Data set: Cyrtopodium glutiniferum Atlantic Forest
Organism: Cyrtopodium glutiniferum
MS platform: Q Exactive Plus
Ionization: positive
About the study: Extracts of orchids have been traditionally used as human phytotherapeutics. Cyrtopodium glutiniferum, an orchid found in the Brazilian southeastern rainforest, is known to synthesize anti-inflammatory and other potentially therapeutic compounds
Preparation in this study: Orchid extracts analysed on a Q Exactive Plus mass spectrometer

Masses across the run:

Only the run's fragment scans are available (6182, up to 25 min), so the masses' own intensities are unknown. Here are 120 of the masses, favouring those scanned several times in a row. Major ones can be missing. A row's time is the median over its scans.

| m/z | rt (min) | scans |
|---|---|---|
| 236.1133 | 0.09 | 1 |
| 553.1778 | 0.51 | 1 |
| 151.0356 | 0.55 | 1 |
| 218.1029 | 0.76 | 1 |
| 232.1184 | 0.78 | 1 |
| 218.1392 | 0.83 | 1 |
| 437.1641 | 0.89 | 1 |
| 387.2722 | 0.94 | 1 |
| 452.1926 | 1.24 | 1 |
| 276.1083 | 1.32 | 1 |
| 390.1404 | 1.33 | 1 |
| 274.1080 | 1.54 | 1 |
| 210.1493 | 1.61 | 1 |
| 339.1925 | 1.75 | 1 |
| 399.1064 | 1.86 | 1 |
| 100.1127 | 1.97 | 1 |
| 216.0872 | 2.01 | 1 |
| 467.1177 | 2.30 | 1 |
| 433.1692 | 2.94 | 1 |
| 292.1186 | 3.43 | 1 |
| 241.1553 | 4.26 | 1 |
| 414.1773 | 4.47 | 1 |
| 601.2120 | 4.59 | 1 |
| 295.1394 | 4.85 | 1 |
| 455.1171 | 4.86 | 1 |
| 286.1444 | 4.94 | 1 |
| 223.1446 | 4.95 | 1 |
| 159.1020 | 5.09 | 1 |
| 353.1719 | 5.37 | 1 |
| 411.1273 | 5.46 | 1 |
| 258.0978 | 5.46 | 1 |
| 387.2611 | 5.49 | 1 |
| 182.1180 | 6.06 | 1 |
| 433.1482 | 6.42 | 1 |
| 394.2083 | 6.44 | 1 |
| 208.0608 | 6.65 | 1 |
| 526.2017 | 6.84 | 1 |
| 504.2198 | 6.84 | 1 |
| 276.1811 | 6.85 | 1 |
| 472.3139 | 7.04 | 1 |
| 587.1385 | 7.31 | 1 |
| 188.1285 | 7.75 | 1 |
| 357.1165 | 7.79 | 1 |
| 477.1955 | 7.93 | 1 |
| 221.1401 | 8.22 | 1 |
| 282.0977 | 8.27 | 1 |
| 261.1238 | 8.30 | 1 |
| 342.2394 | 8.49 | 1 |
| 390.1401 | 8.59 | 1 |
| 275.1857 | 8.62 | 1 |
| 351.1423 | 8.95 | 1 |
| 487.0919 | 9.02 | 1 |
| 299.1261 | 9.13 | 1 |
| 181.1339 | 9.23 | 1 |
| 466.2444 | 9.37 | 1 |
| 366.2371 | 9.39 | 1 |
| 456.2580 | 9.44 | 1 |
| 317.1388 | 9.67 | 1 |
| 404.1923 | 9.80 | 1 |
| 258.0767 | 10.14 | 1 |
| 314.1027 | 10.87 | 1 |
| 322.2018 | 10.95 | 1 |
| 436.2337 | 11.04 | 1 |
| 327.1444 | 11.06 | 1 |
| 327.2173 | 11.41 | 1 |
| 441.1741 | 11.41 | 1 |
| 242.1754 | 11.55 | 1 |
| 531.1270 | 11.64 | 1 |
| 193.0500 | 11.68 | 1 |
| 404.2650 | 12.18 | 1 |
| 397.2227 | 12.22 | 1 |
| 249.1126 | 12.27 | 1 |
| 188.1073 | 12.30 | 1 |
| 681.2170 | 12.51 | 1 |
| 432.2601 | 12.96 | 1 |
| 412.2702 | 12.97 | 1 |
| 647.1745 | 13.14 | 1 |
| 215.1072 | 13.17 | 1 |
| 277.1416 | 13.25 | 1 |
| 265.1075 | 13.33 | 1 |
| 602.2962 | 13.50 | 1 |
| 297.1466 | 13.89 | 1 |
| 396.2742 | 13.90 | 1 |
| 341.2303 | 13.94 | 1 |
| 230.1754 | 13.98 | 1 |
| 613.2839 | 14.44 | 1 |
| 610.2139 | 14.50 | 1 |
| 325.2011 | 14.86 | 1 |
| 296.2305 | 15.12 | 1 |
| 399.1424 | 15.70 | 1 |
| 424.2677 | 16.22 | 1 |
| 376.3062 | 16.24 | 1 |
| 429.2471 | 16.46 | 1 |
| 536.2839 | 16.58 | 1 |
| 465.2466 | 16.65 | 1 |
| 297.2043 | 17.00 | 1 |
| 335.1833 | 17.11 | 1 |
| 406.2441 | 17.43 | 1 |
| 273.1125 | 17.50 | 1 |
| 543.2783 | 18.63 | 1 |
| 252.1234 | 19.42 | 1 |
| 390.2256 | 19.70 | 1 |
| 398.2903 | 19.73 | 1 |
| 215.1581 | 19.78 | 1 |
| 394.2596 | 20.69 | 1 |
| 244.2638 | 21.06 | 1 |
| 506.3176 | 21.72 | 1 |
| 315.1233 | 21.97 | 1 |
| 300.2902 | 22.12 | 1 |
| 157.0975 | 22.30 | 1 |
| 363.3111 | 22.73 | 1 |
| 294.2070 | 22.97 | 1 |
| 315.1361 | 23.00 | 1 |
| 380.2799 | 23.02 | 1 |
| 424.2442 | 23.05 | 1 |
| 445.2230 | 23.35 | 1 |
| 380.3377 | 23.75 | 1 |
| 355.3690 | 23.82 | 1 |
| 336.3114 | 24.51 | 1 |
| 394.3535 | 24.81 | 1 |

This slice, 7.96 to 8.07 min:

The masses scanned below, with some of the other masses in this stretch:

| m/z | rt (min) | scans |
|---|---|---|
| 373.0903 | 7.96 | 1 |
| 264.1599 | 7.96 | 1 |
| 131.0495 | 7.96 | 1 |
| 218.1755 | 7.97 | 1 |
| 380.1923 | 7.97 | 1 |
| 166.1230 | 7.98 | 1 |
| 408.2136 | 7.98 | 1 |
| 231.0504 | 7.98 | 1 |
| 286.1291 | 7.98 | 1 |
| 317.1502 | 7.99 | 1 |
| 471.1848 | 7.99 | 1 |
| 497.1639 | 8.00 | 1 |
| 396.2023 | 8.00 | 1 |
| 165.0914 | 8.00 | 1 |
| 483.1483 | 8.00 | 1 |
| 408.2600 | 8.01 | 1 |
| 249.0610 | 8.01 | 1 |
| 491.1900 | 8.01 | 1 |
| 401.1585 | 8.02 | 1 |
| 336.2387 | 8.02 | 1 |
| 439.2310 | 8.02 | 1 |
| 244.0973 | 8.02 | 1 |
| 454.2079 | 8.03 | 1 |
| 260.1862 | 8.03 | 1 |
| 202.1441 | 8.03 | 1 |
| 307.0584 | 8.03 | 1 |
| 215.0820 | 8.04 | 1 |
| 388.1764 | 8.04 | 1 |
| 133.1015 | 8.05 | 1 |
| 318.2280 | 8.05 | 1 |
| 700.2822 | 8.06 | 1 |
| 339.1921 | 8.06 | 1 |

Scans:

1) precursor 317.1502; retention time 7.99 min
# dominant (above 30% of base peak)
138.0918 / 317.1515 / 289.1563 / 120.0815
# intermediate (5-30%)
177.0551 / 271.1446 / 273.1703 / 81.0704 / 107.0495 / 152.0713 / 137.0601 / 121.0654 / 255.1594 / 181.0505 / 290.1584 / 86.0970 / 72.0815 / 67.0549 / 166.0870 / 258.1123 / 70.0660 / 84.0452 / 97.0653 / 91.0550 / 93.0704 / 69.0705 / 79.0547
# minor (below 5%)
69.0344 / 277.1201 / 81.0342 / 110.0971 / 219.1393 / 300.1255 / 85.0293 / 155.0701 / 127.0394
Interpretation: The ion is C17H21N2O4+.
Fragment ions: m/z 317.1515 C17H21N2O4+ precursor | m/z 300.1255 C17H18NO4+ (loss of NH3) | m/z 289.1563 C16H21N2O3+ (loss of CO) | m/z 277.1201 C14H17N2O4+ (loss of C3H4) | m/z 271.1446 C16H19N2O2+ (loss of CH2O2) | m/z 219.1393 C14H19O2+ (loss of C3H2N2O2) | m/z 181.0505 C9H9O4+ (loss of C8H12N2) | m/z 177.0551 C10H9O3+ (loss of C7H12N2O) | m/z 166.0870 C9H12NO2+ (loss of C8H9NO2) | m/z 152.0713 C8H10NO2+ (loss of C9H11NO2) | m/z 138.0918 C8H12NO+ (loss of C9H9NO3) | m/z 137.0601 C8H9O2+ (loss of C9H12N2O2) | m/z 121.0654 C8H9O+ (loss of C9H12N2O3) | m/z 120.0815 C8H10N+ (loss of C9H11NO4) | m/z 110.0971 C7H12N+ | m/z 107.0495 C7H7O+ | m/z 97.0653 C6H9O+ | m/z 93.0704 C7H9+ | m/z 91.0550 C7H7+ | m/z 86.0970 C5H12N+ | m/z 85.0293 C4H5O2+ | m/z 84.0452 C4H6NO+ | m/z 81.0704 C6H9+ | m/z 81.0342 C5H5O+ | m/z 79.0547 C6H7+ | m/z 72.0815 C4H10N+ | m/z 70.0660 C4H8N+ | m/z 69.0705 C5H9+ | m/z 69.0344 C4H5O+ | m/z 67.0549 C5H7+

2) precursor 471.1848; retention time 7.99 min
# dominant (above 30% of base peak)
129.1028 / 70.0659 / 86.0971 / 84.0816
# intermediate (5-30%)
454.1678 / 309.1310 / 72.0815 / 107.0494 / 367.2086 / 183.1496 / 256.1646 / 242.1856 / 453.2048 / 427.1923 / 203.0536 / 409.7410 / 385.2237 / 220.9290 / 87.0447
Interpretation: Small ions: 129.1028 C6H13N2O+, 107.0494 C7H7O+, 87.0447 C4H7O2+, 86.0971 C5H12N+, 84.0816 C5H10N+, 72.0815 C4H10N+, 70.0659 C4H8N+. Commonly read as 86.0971 (leucine or isoleucine immonium), 84.0816 (lysine or pipecolate immonium), 70.0659 (proline immonium), though other structures fit.

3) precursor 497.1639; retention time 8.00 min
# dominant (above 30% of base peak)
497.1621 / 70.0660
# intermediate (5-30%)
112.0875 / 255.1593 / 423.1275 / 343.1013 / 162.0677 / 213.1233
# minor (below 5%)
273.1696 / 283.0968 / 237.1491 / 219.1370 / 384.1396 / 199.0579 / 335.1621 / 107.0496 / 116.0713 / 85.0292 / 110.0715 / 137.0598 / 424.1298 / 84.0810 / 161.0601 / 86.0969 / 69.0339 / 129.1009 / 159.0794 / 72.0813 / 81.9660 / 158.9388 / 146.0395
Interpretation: Small ions: 112.0875 C5H10N3+, 70.0660 C4H8N+. Commonly read as 70.0660 (proline immonium), though other structures fit.

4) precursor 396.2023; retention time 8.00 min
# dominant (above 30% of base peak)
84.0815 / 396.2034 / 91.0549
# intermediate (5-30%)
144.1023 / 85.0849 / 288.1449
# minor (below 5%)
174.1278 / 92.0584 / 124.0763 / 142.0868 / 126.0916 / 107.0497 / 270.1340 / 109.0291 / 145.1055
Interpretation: Ion formula probably C20H30NO7+.
Fragment ions: m/z 396.2034 C20H30NO7+ precursor | m/z 288.1449 C13H22NO6+ (loss of C7H8O) | m/z 144.1023 C7H14NO2+ | m/z 91.0549 C7H7+ | m/z 84.0815 C5H10N+

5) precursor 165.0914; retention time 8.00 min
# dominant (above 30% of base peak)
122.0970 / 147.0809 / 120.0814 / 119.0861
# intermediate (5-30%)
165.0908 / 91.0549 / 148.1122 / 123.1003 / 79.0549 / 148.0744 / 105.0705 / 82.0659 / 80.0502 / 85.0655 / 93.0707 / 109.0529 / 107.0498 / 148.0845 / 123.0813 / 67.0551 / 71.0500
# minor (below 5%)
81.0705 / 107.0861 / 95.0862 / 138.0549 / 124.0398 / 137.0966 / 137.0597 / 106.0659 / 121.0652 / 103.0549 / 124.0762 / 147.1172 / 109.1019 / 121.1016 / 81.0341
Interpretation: Precursor loses H2O to 147.0809, CH2O2 to 119.0861. Small ions: 147.0809 C10H11O+, 123.0813 C8H11O+, 120.0814 C8H10N+, 119.0861 C9H11+, 107.0498 C7H7O+, 105.0705 C8H9+, 93.0707 C7H9+, 91.0549 C7H7+, 85.0655 C5H9O+, 79.0549 C6H7+, 71.0500 C4H7O+, 67.0551 C5H7+. Commonly read as 120.0814 (phenylalanine immonium), 91.0549 (benzyl or tropylium), though other structures fit.

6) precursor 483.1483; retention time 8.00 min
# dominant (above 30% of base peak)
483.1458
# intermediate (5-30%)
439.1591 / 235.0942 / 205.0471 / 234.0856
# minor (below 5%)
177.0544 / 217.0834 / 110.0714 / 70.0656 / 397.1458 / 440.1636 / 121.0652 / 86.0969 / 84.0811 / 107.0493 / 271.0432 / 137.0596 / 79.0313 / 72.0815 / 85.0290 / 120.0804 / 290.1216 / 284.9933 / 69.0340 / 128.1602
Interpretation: Precursor loses CO2 to 439.1591. Small ions: 121.0652 C8H9O+, 110.0714 C5H8N3+, 107.0493 C7H7O+, 86.0969 C5H12N+, 85.0290 C4H5O2+, 84.0811 C5H10N+, 72.0815 C4H10N+, 70.0656 C4H8N+, 69.0340 C4H5O+. Commonly read as 110.0714 (histidine immonium), 86.0969 (leucine or isoleucine immonium), 84.0811 (lysine or pipecolate immonium), though other structures fit.

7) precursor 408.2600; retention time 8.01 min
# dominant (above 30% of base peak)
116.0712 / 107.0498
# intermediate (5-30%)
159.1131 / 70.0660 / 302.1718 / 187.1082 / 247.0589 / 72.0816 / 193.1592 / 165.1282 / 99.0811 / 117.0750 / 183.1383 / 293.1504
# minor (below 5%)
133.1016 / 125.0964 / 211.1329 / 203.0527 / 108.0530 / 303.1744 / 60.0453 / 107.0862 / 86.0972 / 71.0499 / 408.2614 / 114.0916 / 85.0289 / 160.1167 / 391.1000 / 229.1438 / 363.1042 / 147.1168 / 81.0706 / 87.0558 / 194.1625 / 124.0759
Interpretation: Candidate ion formulas, none certain: C19H38NO8+, score 0.62. Assuming C19H38NO8+: assigned ions: 193.1592 C13H21O+, 183.1383 C11H19O2+, 165.1282 C11H17O+, 107.0498 C7H7O+, 99.0811 C6H11O+.

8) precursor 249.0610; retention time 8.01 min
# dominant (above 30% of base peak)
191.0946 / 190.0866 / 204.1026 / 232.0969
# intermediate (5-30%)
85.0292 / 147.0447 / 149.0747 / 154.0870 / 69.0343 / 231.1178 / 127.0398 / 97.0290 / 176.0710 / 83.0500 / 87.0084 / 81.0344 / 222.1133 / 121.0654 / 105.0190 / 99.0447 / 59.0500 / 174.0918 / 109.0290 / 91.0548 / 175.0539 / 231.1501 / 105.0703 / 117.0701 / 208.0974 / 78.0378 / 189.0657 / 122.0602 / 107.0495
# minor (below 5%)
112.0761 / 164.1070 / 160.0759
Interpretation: Ion formula probably C9H13O8+. Some main peaks are unassigned, so the spectrum may be mixed.

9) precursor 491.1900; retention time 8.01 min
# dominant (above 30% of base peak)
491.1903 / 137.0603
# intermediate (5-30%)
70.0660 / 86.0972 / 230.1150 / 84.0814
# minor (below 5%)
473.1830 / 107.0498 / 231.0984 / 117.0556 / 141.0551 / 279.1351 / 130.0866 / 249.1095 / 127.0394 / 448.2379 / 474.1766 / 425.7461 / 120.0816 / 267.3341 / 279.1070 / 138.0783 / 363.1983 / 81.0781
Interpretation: Small ions: 141.0551 C7H9O3+, 117.0556 C5H9O3+, 107.0498 C7H7O+, 86.0972 C5H12N+, 84.0814 C5H10N+, 70.0660 C4H8N+. Commonly read as 86.0972 (leucine or isoleucine immonium), 70.0660 (proline immonium), though other structures fit.

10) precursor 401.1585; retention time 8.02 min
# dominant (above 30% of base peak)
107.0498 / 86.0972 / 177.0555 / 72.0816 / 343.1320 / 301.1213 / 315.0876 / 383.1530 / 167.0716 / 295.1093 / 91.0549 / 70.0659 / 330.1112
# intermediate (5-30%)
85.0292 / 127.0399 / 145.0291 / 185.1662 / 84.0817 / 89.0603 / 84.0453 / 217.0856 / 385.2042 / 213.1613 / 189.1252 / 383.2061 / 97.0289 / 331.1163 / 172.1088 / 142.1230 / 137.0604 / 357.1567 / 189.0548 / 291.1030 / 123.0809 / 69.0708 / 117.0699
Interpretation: Small ions: 172.1088 C7H14N3O2+, 167.0716 C9H11O3+, 142.1230 C8H16NO+, 137.0604 C8H9O2+, 127.0399 C6H7O3+, 123.0809 C8H11O+, 107.0498 C7H7O+, 97.0289 C5H5O2+, 91.0549 C7H7+, 89.0603 C4H9O2+, 86.0972 C5H12N+, 85.0292 C4H5O2+, 84.0817 C5H10N+, 84.0453 C4H6NO+, 72.0816 C4H10N+, 70.0659 C4H8N+, 69.0708 C5H9+. Commonly read as 91.0549 (benzyl or tropylium), 86.0972 (leucine or isoleucine immonium), 70.0659 (proline immonium), though other structures fit.

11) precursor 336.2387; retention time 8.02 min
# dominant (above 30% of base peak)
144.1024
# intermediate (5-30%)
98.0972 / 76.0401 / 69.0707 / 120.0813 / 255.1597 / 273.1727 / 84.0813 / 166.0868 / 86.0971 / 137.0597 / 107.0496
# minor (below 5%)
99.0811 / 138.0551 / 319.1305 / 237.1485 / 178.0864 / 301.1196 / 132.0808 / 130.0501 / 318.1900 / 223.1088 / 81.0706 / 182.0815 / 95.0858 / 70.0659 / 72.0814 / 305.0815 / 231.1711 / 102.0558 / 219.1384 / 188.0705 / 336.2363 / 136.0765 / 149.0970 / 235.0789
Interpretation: Candidate ion formulas, none certain: C16H34NO6+, score 0.85. Assuming C16H34NO6+: peaks explained: 255.1597 C14H23O4+, 166.0868 C9H12NO2+, 137.0597 C8H9O2+, 107.0496 C7H7O+, 69.0707 C5H9+.

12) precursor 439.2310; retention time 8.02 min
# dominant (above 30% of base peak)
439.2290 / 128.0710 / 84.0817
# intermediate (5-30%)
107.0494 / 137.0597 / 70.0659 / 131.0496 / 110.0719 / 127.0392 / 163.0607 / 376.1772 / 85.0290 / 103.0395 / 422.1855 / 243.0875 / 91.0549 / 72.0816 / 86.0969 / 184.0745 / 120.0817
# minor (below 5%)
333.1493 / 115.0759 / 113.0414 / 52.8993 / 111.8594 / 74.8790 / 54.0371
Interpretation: Candidate ion formulas, none certain: C19H31N6O6+, score 0.15. Small ions: 128.0710 C6H10NO2+, 127.0392 C6H7O3+, 120.0817 C8H10N+, 115.0759 C6H11O2+, 110.0719 C5H8N3+, 107.0494 C7H7O+, 103.0395 C4H7O3+, 91.0549 C7H7+, 86.0969 C5H12N+, 85.0290 C4H5O2+, 84.0817 C5H10N+, 72.0816 C4H10N+, 70.0659 C4H8N+. Commonly read as 110.0719 (histidine immonium), 91.0549 (benzyl or tropylium), 84.0817 (lysine or pipecolate immonium), though other structures fit.

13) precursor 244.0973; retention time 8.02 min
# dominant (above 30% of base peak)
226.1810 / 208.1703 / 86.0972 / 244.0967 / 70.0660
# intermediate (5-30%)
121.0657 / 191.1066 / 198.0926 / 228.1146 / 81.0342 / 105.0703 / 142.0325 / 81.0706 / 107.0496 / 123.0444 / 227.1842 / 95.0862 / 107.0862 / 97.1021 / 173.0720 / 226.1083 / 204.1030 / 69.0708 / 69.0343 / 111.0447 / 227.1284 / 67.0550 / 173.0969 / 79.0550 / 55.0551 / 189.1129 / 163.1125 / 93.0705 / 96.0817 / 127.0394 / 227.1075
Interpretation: Precursor loses CH2O2 to 198.0926. Small ions: 123.0444 C7H7O2+, 121.0657 C8H9O+, 111.0447 C6H7O2+, 107.0862 C8H11+, 107.0496 C7H7O+, 105.0703 C8H9+, 97.1021 C7H13+, 96.0817 C6H10N+, 95.0862 C7H11+, 93.0705 C7H9+, 86.0972 C5H12N+, 81.0706 C6H9+, 81.0342 C5H5O+, 79.0550 C6H7+, 70.0660 C4H8N+, 69.0343 C4H5O+, 67.0550 C5H7+. Commonly read as 86.0972 (leucine or isoleucine immonium), 70.0660 (proline immonium), though other structures fit.

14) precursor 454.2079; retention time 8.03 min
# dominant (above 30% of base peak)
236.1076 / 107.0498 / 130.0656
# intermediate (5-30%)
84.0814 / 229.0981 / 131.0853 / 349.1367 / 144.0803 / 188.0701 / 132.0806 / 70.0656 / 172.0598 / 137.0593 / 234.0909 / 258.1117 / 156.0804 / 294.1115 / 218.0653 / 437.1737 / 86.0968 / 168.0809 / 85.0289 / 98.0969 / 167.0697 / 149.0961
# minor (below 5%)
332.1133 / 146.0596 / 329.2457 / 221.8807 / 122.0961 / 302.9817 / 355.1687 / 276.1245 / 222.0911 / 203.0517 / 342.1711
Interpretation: Small ions: 130.0656 C9H8N+, 107.0498 C7H7O+, 98.0969 C6H12N+, 86.0968 C5H12N+, 85.0289 C4H5O2+, 84.0814 C5H10N+, 70.0656 C4H8N+. Commonly read as 130.0656 (indole methylene), 84.0814 (lysine or pipecolate immonium), 70.0656 (proline immonium), though other structures fit.

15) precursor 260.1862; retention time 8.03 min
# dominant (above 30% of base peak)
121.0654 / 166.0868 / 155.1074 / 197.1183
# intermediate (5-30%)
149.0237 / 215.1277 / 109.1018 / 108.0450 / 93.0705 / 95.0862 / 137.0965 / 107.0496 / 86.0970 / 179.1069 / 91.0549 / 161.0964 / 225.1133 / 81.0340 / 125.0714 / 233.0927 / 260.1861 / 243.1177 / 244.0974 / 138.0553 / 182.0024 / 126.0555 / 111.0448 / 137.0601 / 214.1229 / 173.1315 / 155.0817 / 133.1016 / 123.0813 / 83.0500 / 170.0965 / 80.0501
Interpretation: Candidate ion formulas, none certain: C13H26NO4+, score 0.29. Small ions: 155.1074 C9H15O2+, 109.1018 C8H13+, 95.0862 C7H11+, 86.0970 C5H12N+, 83.0500 C5H7O+. Commonly read as 86.0970 (leucine or isoleucine immonium), though other structures fit.

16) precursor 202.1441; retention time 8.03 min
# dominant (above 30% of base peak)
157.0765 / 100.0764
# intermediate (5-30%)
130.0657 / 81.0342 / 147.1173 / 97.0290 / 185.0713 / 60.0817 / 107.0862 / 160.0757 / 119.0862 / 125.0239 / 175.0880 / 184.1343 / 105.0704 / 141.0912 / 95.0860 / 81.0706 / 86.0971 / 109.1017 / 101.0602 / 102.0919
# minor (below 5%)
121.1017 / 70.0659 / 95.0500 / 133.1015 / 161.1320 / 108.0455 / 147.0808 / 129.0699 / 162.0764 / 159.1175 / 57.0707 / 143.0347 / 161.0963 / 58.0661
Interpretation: Ion formula probably C10H20NO3+.

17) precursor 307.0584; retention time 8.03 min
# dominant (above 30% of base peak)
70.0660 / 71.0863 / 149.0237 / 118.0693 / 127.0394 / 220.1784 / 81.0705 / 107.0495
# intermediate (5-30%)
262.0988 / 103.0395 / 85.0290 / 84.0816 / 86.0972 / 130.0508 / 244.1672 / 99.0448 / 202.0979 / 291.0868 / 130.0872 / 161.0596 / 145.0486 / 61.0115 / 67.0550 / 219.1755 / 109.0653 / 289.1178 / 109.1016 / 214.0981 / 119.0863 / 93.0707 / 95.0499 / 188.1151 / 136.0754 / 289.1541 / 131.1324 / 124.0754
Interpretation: Small ions: 149.0237 C8H5O3+, 130.0872 C6H12NO2+, 127.0394 C6H7O3+, 119.0863 C9H11+, 109.1016 C8H13+, 109.0653 C7H9O+, 107.0495 C7H7O+, 103.0395 C4H7O3+, 99.0448 C5H7O2+, 95.0499 C6H7O+, 93.0707 C7H9+, 86.0972 C5H12N+, 85.0290 C4H5O2+, 84.0816 C5H10N+, 81.0705 C6H9+, 71.0863 C5H11+, 70.0660 C4H8N+, 67.0550 C5H7+. Commonly read as 149.0237 (phthalate), 84.0816 (lysine or pipecolate immonium), 70.0660 (proline immonium), though other structures fit.

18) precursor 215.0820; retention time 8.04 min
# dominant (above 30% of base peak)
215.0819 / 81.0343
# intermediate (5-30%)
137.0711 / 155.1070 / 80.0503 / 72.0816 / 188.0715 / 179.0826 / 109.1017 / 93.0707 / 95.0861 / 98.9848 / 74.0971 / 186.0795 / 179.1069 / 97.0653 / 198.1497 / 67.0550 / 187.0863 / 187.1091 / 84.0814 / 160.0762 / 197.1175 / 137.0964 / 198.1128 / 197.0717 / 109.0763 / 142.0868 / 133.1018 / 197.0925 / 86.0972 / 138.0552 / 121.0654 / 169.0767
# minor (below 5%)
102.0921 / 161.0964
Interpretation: Ion C12H11N2O2+, likely [M+H]+ of C12H10N2O2; structure open.

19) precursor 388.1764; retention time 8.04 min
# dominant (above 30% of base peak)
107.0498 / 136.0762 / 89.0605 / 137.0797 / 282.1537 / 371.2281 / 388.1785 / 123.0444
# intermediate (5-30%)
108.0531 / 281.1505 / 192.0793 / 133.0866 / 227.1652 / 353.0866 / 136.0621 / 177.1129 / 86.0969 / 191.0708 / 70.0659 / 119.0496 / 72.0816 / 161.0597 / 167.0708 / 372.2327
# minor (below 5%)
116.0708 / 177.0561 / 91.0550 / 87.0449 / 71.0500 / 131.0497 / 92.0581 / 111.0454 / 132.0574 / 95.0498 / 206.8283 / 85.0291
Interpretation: Small ions: 136.0762 C8H10NO+, 136.0621 C5H6N5+, 133.0866 C6H13O3+, 123.0444 C7H7O2+, 107.0498 C7H7O+, 89.0605 C4H9O2+, 86.0969 C5H12N+, 72.0816 C4H10N+, 70.0659 C4H8N+. Commonly read as 136.0762 (tyrosine immonium), 136.0621 (protonated adenine), 133.0866 (polyethylene glycol unit), though other structures fit.

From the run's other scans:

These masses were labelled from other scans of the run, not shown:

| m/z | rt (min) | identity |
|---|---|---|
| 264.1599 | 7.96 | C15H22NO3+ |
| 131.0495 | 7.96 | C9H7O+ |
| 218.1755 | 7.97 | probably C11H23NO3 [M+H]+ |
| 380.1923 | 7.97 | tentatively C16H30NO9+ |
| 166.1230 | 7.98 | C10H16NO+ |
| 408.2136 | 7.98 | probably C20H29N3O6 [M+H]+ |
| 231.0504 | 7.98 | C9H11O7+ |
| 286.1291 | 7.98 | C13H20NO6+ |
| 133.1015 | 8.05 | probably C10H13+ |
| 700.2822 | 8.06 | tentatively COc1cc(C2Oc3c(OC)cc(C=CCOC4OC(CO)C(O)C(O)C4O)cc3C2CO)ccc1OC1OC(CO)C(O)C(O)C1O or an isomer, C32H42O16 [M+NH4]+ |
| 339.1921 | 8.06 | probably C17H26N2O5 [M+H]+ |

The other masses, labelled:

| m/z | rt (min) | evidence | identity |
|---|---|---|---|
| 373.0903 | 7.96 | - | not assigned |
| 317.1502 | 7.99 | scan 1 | C17H21N2O4+ |
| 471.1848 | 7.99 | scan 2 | not assigned |
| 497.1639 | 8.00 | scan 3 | not assigned |
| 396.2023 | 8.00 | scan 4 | tentatively C20H30NO7+ |
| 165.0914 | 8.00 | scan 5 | not assigned |
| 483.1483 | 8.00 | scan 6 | not assigned |
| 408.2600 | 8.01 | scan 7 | not assigned |
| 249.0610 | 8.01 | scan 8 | tentatively C9H13O8+ (the spectrum may be mixed) |
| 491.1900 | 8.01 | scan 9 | not assigned |
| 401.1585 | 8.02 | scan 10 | not assigned |
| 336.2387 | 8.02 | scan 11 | not assigned |
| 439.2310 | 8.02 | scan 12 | not assigned |
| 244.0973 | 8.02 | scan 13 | not assigned |
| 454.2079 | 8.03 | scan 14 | not assigned |
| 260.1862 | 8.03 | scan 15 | not assigned |
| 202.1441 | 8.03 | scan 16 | tentatively C10H20NO3+ |
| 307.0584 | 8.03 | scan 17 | not assigned |
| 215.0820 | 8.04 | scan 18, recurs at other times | probably C12H10N2O2 [M+H]+ (perhaps background, or a peak's tail) |
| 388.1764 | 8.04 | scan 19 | not assigned |
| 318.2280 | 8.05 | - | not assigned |